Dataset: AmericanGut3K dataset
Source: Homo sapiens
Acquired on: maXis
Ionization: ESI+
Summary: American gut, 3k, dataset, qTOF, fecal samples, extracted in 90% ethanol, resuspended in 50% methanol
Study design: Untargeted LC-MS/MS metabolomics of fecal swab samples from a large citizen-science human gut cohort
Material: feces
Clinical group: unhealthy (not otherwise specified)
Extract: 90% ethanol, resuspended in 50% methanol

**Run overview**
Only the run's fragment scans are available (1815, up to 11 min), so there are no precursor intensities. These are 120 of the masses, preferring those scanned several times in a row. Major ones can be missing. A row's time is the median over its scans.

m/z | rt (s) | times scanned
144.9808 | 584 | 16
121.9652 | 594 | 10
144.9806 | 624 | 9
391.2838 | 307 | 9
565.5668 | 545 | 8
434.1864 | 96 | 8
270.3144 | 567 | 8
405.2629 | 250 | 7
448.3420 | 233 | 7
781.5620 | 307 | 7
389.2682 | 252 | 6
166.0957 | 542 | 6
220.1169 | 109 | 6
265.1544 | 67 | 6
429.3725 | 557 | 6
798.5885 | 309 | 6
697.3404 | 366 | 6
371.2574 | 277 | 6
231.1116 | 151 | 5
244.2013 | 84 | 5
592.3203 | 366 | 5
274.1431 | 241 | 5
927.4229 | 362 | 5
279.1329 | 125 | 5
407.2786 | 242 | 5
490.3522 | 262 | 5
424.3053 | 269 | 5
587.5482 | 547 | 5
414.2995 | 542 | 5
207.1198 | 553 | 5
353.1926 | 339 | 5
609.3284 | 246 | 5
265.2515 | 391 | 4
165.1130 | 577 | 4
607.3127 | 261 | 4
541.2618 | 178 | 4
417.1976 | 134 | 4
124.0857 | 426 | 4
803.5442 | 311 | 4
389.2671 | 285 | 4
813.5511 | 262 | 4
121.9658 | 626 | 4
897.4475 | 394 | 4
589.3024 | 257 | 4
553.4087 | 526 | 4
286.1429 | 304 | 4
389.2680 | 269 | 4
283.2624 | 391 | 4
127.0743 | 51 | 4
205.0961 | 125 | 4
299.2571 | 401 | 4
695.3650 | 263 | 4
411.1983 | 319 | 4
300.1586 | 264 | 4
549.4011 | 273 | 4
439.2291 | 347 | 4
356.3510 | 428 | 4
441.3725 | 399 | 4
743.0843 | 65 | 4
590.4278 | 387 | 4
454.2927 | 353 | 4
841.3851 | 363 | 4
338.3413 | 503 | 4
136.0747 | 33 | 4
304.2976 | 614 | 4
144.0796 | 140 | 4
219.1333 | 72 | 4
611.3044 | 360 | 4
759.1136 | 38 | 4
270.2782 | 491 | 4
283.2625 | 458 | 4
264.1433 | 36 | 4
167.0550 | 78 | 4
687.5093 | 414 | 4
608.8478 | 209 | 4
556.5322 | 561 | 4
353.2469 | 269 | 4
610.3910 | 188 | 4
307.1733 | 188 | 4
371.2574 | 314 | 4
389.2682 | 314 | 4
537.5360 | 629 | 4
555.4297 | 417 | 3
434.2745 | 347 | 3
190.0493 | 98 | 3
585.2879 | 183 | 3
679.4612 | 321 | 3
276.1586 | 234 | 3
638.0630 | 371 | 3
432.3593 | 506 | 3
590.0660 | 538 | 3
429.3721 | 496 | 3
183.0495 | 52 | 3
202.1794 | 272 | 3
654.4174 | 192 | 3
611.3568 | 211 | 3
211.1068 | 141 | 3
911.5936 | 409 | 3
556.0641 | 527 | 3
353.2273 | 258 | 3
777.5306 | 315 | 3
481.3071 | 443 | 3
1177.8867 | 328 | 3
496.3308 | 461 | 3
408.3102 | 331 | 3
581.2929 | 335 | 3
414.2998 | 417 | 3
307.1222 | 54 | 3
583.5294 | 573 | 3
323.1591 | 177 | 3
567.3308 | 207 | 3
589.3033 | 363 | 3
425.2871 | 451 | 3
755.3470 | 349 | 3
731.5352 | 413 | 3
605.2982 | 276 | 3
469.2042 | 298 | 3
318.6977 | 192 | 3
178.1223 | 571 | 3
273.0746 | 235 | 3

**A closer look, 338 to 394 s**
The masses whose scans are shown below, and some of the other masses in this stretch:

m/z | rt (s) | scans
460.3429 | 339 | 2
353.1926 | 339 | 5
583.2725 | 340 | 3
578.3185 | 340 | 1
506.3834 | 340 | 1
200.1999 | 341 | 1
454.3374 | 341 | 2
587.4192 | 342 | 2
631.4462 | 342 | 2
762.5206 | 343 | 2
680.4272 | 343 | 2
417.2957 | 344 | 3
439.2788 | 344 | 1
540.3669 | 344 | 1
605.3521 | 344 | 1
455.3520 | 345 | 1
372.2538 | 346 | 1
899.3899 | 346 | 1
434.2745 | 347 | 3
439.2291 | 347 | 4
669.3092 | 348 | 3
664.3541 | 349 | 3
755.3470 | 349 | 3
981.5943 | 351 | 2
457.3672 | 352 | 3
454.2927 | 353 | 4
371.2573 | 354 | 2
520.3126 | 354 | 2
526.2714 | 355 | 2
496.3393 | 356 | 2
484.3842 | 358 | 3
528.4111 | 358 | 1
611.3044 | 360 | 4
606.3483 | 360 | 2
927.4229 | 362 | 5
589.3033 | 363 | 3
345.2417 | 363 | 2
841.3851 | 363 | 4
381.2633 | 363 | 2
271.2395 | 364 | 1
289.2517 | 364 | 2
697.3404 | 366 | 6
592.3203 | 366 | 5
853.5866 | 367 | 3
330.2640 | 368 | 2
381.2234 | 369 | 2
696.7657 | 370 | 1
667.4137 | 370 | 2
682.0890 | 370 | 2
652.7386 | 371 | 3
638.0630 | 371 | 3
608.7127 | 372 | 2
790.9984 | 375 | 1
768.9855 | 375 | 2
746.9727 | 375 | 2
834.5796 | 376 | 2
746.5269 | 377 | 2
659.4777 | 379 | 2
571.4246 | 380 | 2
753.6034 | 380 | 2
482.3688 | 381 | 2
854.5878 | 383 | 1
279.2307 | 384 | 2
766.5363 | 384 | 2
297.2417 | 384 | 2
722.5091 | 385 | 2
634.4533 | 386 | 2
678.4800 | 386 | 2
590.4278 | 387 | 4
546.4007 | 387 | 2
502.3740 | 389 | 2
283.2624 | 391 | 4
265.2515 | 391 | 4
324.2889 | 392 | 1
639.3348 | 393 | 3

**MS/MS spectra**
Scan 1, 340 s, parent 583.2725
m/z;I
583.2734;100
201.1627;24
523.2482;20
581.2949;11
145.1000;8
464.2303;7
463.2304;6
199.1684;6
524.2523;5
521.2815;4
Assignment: Mass differences fit C2H4O2 to 523.2482. Best ion formula, uncertain: C27H44NaO12+. This scan alone may not settle the call.

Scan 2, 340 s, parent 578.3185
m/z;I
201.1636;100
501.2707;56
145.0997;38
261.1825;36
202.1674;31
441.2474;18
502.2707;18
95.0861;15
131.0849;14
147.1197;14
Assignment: Peaks explained: 501.2707 C25H41O10+, 201.1636 C15H21+, 145.0997 C11H13+. Best ion formula, uncertain: C27H48NO12+.

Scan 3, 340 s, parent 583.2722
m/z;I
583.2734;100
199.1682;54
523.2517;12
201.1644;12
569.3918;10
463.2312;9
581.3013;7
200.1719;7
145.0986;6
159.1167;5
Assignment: Mass differences fit C2H4O2 to 523.2517. Peaks explained: 201.1644 C15H21+, 199.1682 C12H23O2+. Best ion formula, uncertain: C27H44NaO12+.

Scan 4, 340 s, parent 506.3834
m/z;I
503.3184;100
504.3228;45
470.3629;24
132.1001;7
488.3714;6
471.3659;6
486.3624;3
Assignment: Mass differences fit 2 H2O to 470.3629. Assigned product ions: 470.3629 C30H48NO3+, 132.1001 C6H14NO2+. Best ion formula, uncertain: C30H52NO5+. Some main peaks are unassigned, so the spectrum may be mixed.

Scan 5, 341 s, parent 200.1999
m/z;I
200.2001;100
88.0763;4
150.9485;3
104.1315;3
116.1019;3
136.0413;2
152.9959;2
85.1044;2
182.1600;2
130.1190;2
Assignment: Ion C12H26NO+, likely [M+H]+ of C12H25NO; structure open.

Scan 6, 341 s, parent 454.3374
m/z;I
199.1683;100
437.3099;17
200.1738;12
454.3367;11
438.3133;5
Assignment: Mass differences fit NH3 to 437.3099. [M+NH4]+ of C22H44O8, probably CCCCCCCCCC(=O)OCCOCCOCCOCCOCCOCCO. Likely class: Fatty Acyls.
Ranked candidates for C22H44O8 [M+NH4]+:
- CCCCCCCCCC(=O)OCCOCCOCCOCCOCCOCCO 0.77
- other 0.23

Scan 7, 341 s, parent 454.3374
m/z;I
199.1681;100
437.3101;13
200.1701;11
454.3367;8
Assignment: Mass differences fit NH3 to 437.3101. Peaks explained: 437.3101 C22H45O8+, 199.1681 C12H23O2+. [M+NH4]+ of C22H44O8, probably CCCCCCCCCC(=O)OCCOCCOCCOCCOCCOCCO. Likely class: Fatty Acyls.
Ranked candidates for C22H44O8 [M+NH4]+:
- CCCCCCCCCC(=O)OCCOCCOCCOCCOCCOCCO 0.77
- other 0.23

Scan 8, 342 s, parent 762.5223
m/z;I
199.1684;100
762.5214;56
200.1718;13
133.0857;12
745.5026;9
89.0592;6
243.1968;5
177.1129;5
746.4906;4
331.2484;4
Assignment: Assigned ions: 199.1684 C12H23O2+, 133.0857 C6H13O3+, 89.0592 C4H9O2+. [M+NH4]+ of C36H72O15, probably CCCCCCCCCC(=O)OCCOCCOCCOCCOCCOCCOCCOCCOCCOCCOCCOCCOCCO. Likely class: Fatty Acyls.
Ranked candidates for C36H72O15 [M+NH4]+:
- CCCCCCCCCC(=O)OCCOCCOCCOCCOCCOCCOCCOCCOCCOCCOCCOCCOCCO 0.71
- other 0.29

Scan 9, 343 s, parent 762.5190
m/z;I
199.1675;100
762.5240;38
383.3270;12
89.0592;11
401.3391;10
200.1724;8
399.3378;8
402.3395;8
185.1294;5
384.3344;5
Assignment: Tentatively CCCCCCCCCC(=O)OCCOCCOCCOCCOCCOCCOCCOCCOCCOCCOCCOCCOCCO (C36H72O15, [M+NH4]+). Likely class: Fatty Acyls. This scan alone may not settle the call.
Ranked candidates for C36H72O15 [M+NH4]+:
- CCCCCCCCCC(=O)OCCOCCOCCOCCOCCOCCOCCOCCOCCOCCOCCOCCOCCO 0.68
- other 0.32

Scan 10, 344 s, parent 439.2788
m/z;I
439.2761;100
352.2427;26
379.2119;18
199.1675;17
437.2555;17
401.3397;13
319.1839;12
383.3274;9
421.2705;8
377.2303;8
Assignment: Mass differences fit H2O to 421.2705. Ion C21H40N2NaO6+, likely [M+Na]+ of C21H40N2O6; structure open. Another ion of the same compound would help confirm this.

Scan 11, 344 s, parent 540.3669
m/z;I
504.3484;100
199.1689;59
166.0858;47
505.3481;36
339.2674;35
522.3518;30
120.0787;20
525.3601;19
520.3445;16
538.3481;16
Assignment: Mass differences fit H2O to 522.3518, 2 H2O to 504.3484. Assigned product ions: 522.3518 C33H48NO4+, 504.3484 C33H46NO3+, 339.2674 C24H35O+, 199.1689 C12H23O2+, 166.0858 C9H12NO2+, 120.0787 C8H10N+. [M+H]+ of C33H49NO5; probably Phe-DCA, CC(CCC(=O)NC(Cc1ccccc1)C(=O)O)C1CCC2C3CCC4CC(O)CCC4(C)C3CC(O)C12C or a near isomer. Likely class: Steroids and steroid derivatives.
Ranked candidates for C33H49NO5 [M+H]+:
- Phe-DCA, CC(CCC(=O)NC(Cc1ccccc1)C(=O)O)C1CCC2C3CCC4CC(O)CCC4(C)C3CC(O)C12C 0.09
- Phenylalanine conjugated chenodeoxycholic acid, CC(CCC(=O)NC(Cc1ccccc1)C(=O)O)C1CCC2C3C(O)CC4CC(O)CCC4(C)C3CCC12C 0.07
- other 0.84

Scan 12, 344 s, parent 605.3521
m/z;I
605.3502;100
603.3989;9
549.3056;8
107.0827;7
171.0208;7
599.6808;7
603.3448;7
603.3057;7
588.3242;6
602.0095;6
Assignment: Best ion formula, uncertain: C28H54NaO12+. This scan alone may not settle the call.

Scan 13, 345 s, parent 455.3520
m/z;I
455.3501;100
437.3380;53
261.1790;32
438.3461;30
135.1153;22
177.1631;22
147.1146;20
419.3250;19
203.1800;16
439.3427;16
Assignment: Assigned product ions: 437.3380 C30H45O2+, 419.3250 C30H43O+, 203.1800 C15H23+, 177.1631 C13H21+, 147.1146 C11H15+, 135.1153 C10H15+. The ion is C30H47O3+.
Ranked candidates:
- Maslinic acid, CC1(C)CCC2(C(=O)O)CCC3(C)C(=CCC4C5(C)CC(O)C(O)C(C)(C)C5CCC43C)C2C1 as [M+H-H2O]+ 0.48
- 9(11)-Dehydroglycyrrhetic acid, CC1(C(=O)O)CCC2(C)CCC3(C)C(=CC=C4C5(C)CCC(O)C(C)(C)C5CCC43C)C2C1 as [M+H]+ 0.04
- glycyrrhetaldehyde, CC1(C=O)CCC2(C)CCC3(C)C(=CC(=O)C4C5(C)CCC(O)C(C)(C)C5CCC43C)C2C1 as [M+H]+ 0.04
- CC1C(=O)CCC2C1(C)CCC1C2(C)CCC2(C)C3CC4(C)CCC3(CCC12C)C(=O)OC4 as [M+H]+ 0.03
- other 0.41

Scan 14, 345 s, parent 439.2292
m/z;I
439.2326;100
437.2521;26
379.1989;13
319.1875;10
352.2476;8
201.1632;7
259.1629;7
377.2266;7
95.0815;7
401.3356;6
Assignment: Mass differences fit C6H12O6 to 259.1629. Best ion formula, uncertain: C21H36NaO8+. This scan alone may not settle the call.

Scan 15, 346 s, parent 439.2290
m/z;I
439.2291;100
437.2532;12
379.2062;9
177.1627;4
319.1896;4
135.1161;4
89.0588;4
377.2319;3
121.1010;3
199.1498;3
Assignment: Mass differences fit C2H4O2 to 379.2062. Best ion formula, uncertain: C21H36NaO8+. This scan alone may not settle the call.

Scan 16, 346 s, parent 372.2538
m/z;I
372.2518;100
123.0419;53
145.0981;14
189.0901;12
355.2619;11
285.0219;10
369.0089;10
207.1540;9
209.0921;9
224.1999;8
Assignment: Best ion formula, uncertain: C23H34NO3+. This scan alone may not settle the call.

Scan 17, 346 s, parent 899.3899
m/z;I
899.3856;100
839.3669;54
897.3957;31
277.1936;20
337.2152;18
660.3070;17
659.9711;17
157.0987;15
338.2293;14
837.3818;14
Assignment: Mass differences fit C2H4O2 to 839.3669. Best ion formula, uncertain: C41H64NaO20+. This scan alone may not settle the call.

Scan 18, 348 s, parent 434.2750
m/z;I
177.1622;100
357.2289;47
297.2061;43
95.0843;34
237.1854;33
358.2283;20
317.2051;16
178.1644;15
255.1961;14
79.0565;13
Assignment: Ion C21H40NO8+, likely [M+NH4]+ of C21H36O8; structure open. This scan alone may not settle the call.
Ranked candidates for C21H36O8 [M+NH4]+:
- [7-acetyloxy-4,4-bis(3-acetyloxypropyl)heptyl] acetate, CC(=O)OCCCC(CCCOC(C)=O)(CCCOC(C)=O)CCCOC(C)=O 0.18
- [(2S,3S,4R)-2,3,4-triacetyloxytridecyl] acetate, CCCCCCCCCC(OC(C)=O)C(OC(C)=O)C(COC(C)=O)OC(C)=O 0.03
- other 0.79

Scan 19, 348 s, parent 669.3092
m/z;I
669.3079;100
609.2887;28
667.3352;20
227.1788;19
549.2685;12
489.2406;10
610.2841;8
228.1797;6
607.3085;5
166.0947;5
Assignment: Mass differences fit C2H4O2 to 609.2887, C6H12O6 to 489.2406. Best ion formula, uncertain: C31H50NaO14+. This scan alone may not settle the call.

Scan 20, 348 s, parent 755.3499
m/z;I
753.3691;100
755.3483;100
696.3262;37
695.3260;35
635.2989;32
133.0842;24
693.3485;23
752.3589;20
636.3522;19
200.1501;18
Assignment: Mass differences fit C2H4O2 to 695.3260. Best ion formula, uncertain: C35H56NaO16+. Another ion of the same compound would help confirm this.

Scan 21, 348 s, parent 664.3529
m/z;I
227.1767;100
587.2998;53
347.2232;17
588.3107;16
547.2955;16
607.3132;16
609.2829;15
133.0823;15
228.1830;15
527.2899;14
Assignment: Best ion formula, uncertain: C31H54NO14+. Another ion of the same compound would help confirm this.

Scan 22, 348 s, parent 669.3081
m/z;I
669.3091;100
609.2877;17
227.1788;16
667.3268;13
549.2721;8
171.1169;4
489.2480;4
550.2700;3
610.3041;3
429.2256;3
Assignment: Mass differences fit C2H4O2 to 609.2877, C6H12O6 to 489.2480. Assigned ions: 549.2721 C29H41O10+, 227.1788 C17H23+, 171.1169 C13H15+. Best ion formula, uncertain: C31H50NaO14+.

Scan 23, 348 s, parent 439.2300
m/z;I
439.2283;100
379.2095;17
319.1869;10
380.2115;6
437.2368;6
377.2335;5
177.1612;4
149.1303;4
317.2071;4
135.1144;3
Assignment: Appears at about the same time as scan 18, and together they fit one molecule, C21H36O8, as [M+NH4]+ there and [M+Na]+ here. That would make the ion C21H36NaO8+.

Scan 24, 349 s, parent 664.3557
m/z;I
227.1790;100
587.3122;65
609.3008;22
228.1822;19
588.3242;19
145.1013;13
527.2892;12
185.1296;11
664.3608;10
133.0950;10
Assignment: Best ion formula, uncertain: C31H54NO14+. Another ion of the same compound would help confirm this.

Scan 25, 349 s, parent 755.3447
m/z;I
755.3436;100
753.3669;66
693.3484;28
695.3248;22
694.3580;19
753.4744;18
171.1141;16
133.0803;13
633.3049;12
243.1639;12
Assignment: Mass differences fit C2H4O2 to 695.3248. Best ion formula, uncertain: C35H56NaO16+. Another ion of the same compound would help confirm this.

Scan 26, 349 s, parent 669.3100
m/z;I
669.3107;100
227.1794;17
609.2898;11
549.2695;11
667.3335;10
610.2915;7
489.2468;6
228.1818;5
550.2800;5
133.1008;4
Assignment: Mass differences fit C2H4O2 to 609.2898, C6H12O6 to 489.2468. Best ion formula, uncertain: C31H50NaO14+. This scan alone may not settle the call.

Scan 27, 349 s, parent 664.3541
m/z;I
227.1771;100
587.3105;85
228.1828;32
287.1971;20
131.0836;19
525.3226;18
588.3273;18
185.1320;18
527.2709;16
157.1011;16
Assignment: Best ion formula, uncertain: C31H54NO14+. Another ion of the same compound would help confirm this.

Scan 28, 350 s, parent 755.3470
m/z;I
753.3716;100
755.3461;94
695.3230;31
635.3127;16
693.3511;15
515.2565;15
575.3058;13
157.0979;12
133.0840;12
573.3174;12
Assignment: Mass differences fit C2H4O2 to 695.3230. Best ion formula, uncertain: C35H56NaO16+. Another ion of the same compound would help confirm this.

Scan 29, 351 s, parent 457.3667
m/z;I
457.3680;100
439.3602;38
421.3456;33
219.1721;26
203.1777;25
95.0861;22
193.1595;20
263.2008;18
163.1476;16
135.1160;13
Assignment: Mass differences fit 2 H2O to 421.3456. Fragment formulas: 421.3456 C30H45O+, 219.1721 C15H23O+, 203.1777 C15H23+. The ion is C30H49O3+.
Ranked candidates for C30H48O3 [M+H]+:
- CC1(C)CCC23CCC4(C)C(CCC5C6(C)CC(=O)C(O)C(C)(C)C6CCC54C)C2C1OC3 0.06
- saikogenin E, CC1(C)CCC23COC4(C=CC5C6(C)CCC(O)C(C)(C)C6CCC5(C)C4(C)CC2O)C3C1 0.04
- Glycyrrhetol, CC1(CO)CCC2(C)CCC3(C)C(=CC(=O)C4C5(C)CCC(O)C(C)(C)C5CCC43C)C2C1 0.04
- other 0.86

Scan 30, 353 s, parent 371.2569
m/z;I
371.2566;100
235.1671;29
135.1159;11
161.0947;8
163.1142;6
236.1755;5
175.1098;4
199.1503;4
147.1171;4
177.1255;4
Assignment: Assigned product ions: 235.1671 C15H23O2+, 135.1159 C10H15+. [M+H]+ of C24H34O3, probably CC(CCC(=O)O)C1CCC2C3=CC=C4CC(=O)CCC4(C)C3CCC21C. Likely class: Steroids and steroid derivatives.
Ranked candidates for C24H34O3 [M+H]+:
- CC(CCC(=O)O)C1CCC2C3=CC=C4CC(=O)CCC4(C)C3CCC21C 0.78
- CC(CC(=O)O)C1CCC2C3C=CC4=CC(=O)CC(C)C4(C)C3CCC12C 0.03
- other 0.19

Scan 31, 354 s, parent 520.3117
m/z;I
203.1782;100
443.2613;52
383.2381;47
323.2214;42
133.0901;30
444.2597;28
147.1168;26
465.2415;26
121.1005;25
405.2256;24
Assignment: Best ion formula, uncertain: C25H46NO10+. This scan alone may not settle the call.

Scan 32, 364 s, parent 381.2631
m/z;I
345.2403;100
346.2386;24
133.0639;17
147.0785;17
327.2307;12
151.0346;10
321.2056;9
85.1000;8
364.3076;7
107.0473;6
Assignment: Mass differences fit 2 H2O to 345.2403, 3 H2O to 327.2307. Peaks explained: 345.2403 C22H33O3+, 133.0639 C9H9O+. Ion C22H37O5+, likely [M+H]+ of C22H36O5; structure open.

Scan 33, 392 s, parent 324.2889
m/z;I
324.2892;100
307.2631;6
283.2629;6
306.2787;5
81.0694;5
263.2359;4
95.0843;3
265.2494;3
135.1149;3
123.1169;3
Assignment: Assigned product ions: 307.2631 C20H35O2+, 306.2787 C20H36NO+, 283.2629 C18H35O2+, 81.0694 C6H9+. The ion is C20H38NO2+.

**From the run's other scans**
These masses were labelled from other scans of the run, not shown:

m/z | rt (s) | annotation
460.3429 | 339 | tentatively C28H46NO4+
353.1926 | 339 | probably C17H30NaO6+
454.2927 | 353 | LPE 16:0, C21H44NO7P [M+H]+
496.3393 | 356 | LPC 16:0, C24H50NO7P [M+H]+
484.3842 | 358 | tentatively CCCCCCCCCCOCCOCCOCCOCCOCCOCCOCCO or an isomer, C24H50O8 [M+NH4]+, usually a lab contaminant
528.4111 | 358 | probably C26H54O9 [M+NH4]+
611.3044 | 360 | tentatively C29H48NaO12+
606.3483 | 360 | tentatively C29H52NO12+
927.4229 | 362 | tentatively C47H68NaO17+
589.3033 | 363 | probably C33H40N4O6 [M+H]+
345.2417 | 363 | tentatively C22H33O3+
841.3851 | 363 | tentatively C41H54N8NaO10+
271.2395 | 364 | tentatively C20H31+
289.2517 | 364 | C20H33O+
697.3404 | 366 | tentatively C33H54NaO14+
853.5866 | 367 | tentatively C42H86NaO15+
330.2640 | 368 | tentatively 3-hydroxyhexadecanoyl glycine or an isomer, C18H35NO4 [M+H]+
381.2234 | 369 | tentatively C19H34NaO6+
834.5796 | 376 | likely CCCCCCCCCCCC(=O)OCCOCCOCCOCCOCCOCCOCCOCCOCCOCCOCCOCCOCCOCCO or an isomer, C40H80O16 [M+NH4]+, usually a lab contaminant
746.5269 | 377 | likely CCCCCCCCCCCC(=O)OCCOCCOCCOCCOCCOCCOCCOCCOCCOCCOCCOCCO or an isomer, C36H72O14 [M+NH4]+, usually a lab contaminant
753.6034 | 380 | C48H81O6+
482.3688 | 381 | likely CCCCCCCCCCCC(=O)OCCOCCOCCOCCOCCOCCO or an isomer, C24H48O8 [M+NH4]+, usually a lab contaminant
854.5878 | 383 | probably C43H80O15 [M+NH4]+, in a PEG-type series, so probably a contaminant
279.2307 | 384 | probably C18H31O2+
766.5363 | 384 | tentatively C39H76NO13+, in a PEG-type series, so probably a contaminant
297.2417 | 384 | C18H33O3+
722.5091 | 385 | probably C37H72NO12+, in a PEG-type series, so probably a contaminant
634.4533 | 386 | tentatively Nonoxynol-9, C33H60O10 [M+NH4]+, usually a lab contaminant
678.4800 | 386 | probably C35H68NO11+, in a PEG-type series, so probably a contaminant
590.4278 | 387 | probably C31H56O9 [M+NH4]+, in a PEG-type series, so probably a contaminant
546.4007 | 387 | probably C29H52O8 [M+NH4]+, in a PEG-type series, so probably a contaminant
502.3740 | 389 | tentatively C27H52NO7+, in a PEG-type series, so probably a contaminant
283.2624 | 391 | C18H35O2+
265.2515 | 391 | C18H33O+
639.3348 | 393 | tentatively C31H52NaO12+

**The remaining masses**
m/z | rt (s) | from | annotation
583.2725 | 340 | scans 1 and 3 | tentatively C27H44NaO12+
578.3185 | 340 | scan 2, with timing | tentatively C27H48NO12+, though it may just be [M+K]+ of the molecule that gives 540.3669 (likely Phe-DCA or an isomer)
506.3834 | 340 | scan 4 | tentatively C30H52NO5+ (the spectrum may be mixed)
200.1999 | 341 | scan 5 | probably C12H25NO [M+H]+
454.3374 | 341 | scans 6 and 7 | likely CCCCCCCCCC(=O)OCCOCCOCCOCCOCCOCCO, C22H44O8 [M+NH4]+, usually a lab contaminant
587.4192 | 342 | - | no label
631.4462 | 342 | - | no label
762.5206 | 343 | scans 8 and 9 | likely CCCCCCCCCC(=O)OCCOCCOCCOCCOCCOCCOCCOCCOCCOCCOCCOCCOCCO, C36H72O15 [M+NH4]+, usually a lab contaminant
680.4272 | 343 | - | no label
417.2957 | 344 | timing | probably [M+H]+ of the molecule that gives 439.2788 (C21H40N2O6)
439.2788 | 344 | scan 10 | probably C21H40N2O6 [M+Na]+
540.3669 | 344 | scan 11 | likely Phe-DCA or an isomer, C33H49NO5 [M+H]+
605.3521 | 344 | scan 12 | tentatively C28H54NaO12+
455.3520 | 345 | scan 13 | C30H47O3+
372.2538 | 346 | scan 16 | tentatively C23H34NO3+
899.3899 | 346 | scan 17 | tentatively C41H64NaO20+
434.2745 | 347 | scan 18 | probably C21H36O8 [M+NH4]+
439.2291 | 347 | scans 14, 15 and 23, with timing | probably [M+Na]+ of the molecule that gives 434.2745 (C21H36O8)
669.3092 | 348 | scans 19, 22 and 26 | tentatively C31H50NaO14+
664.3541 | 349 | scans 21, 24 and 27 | tentatively C31H54NO14+
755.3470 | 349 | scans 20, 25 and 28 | tentatively C35H56NaO16+
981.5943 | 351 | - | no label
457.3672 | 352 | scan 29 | C30H49O3+
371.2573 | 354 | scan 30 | likely CC(CCC(=O)O)C1CCC2C3=CC=C4CC(=O)CCC4(C)C3CCC21C, C24H34O3 [M+H]+
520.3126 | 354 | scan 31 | tentatively C25H46NO10+
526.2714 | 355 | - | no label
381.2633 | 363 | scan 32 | probably C22H36O5 [M+H]+
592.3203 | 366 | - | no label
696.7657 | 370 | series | likely an ethoxylated polymer, in a series 44.026 Da apart in neutral mass
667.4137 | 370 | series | likely an ethoxylated polymer, in a series 44.026 Da apart in neutral mass
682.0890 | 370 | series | likely an ethoxylated polymer, in a series 44.026 Da apart in neutral mass
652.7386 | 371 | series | likely an ethoxylated polymer, in a series 44.026 Da apart in neutral mass
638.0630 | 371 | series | likely an ethoxylated polymer, in a series 44.026 Da apart in neutral mass
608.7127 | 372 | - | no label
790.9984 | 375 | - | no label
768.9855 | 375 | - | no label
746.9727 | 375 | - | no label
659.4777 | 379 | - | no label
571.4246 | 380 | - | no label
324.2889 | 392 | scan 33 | C20H38NO2+

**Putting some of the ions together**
- At 344 s, 2 masses probably come from one molecule, C21H40N2O6: 439.2788 [M+Na]+ and 417.2957 [M+H]+.
- At 347 s, 2 masses probably come from one molecule, C21H36O8: 434.2745 [M+NH4]+ and 439.2291 [M+Na]+.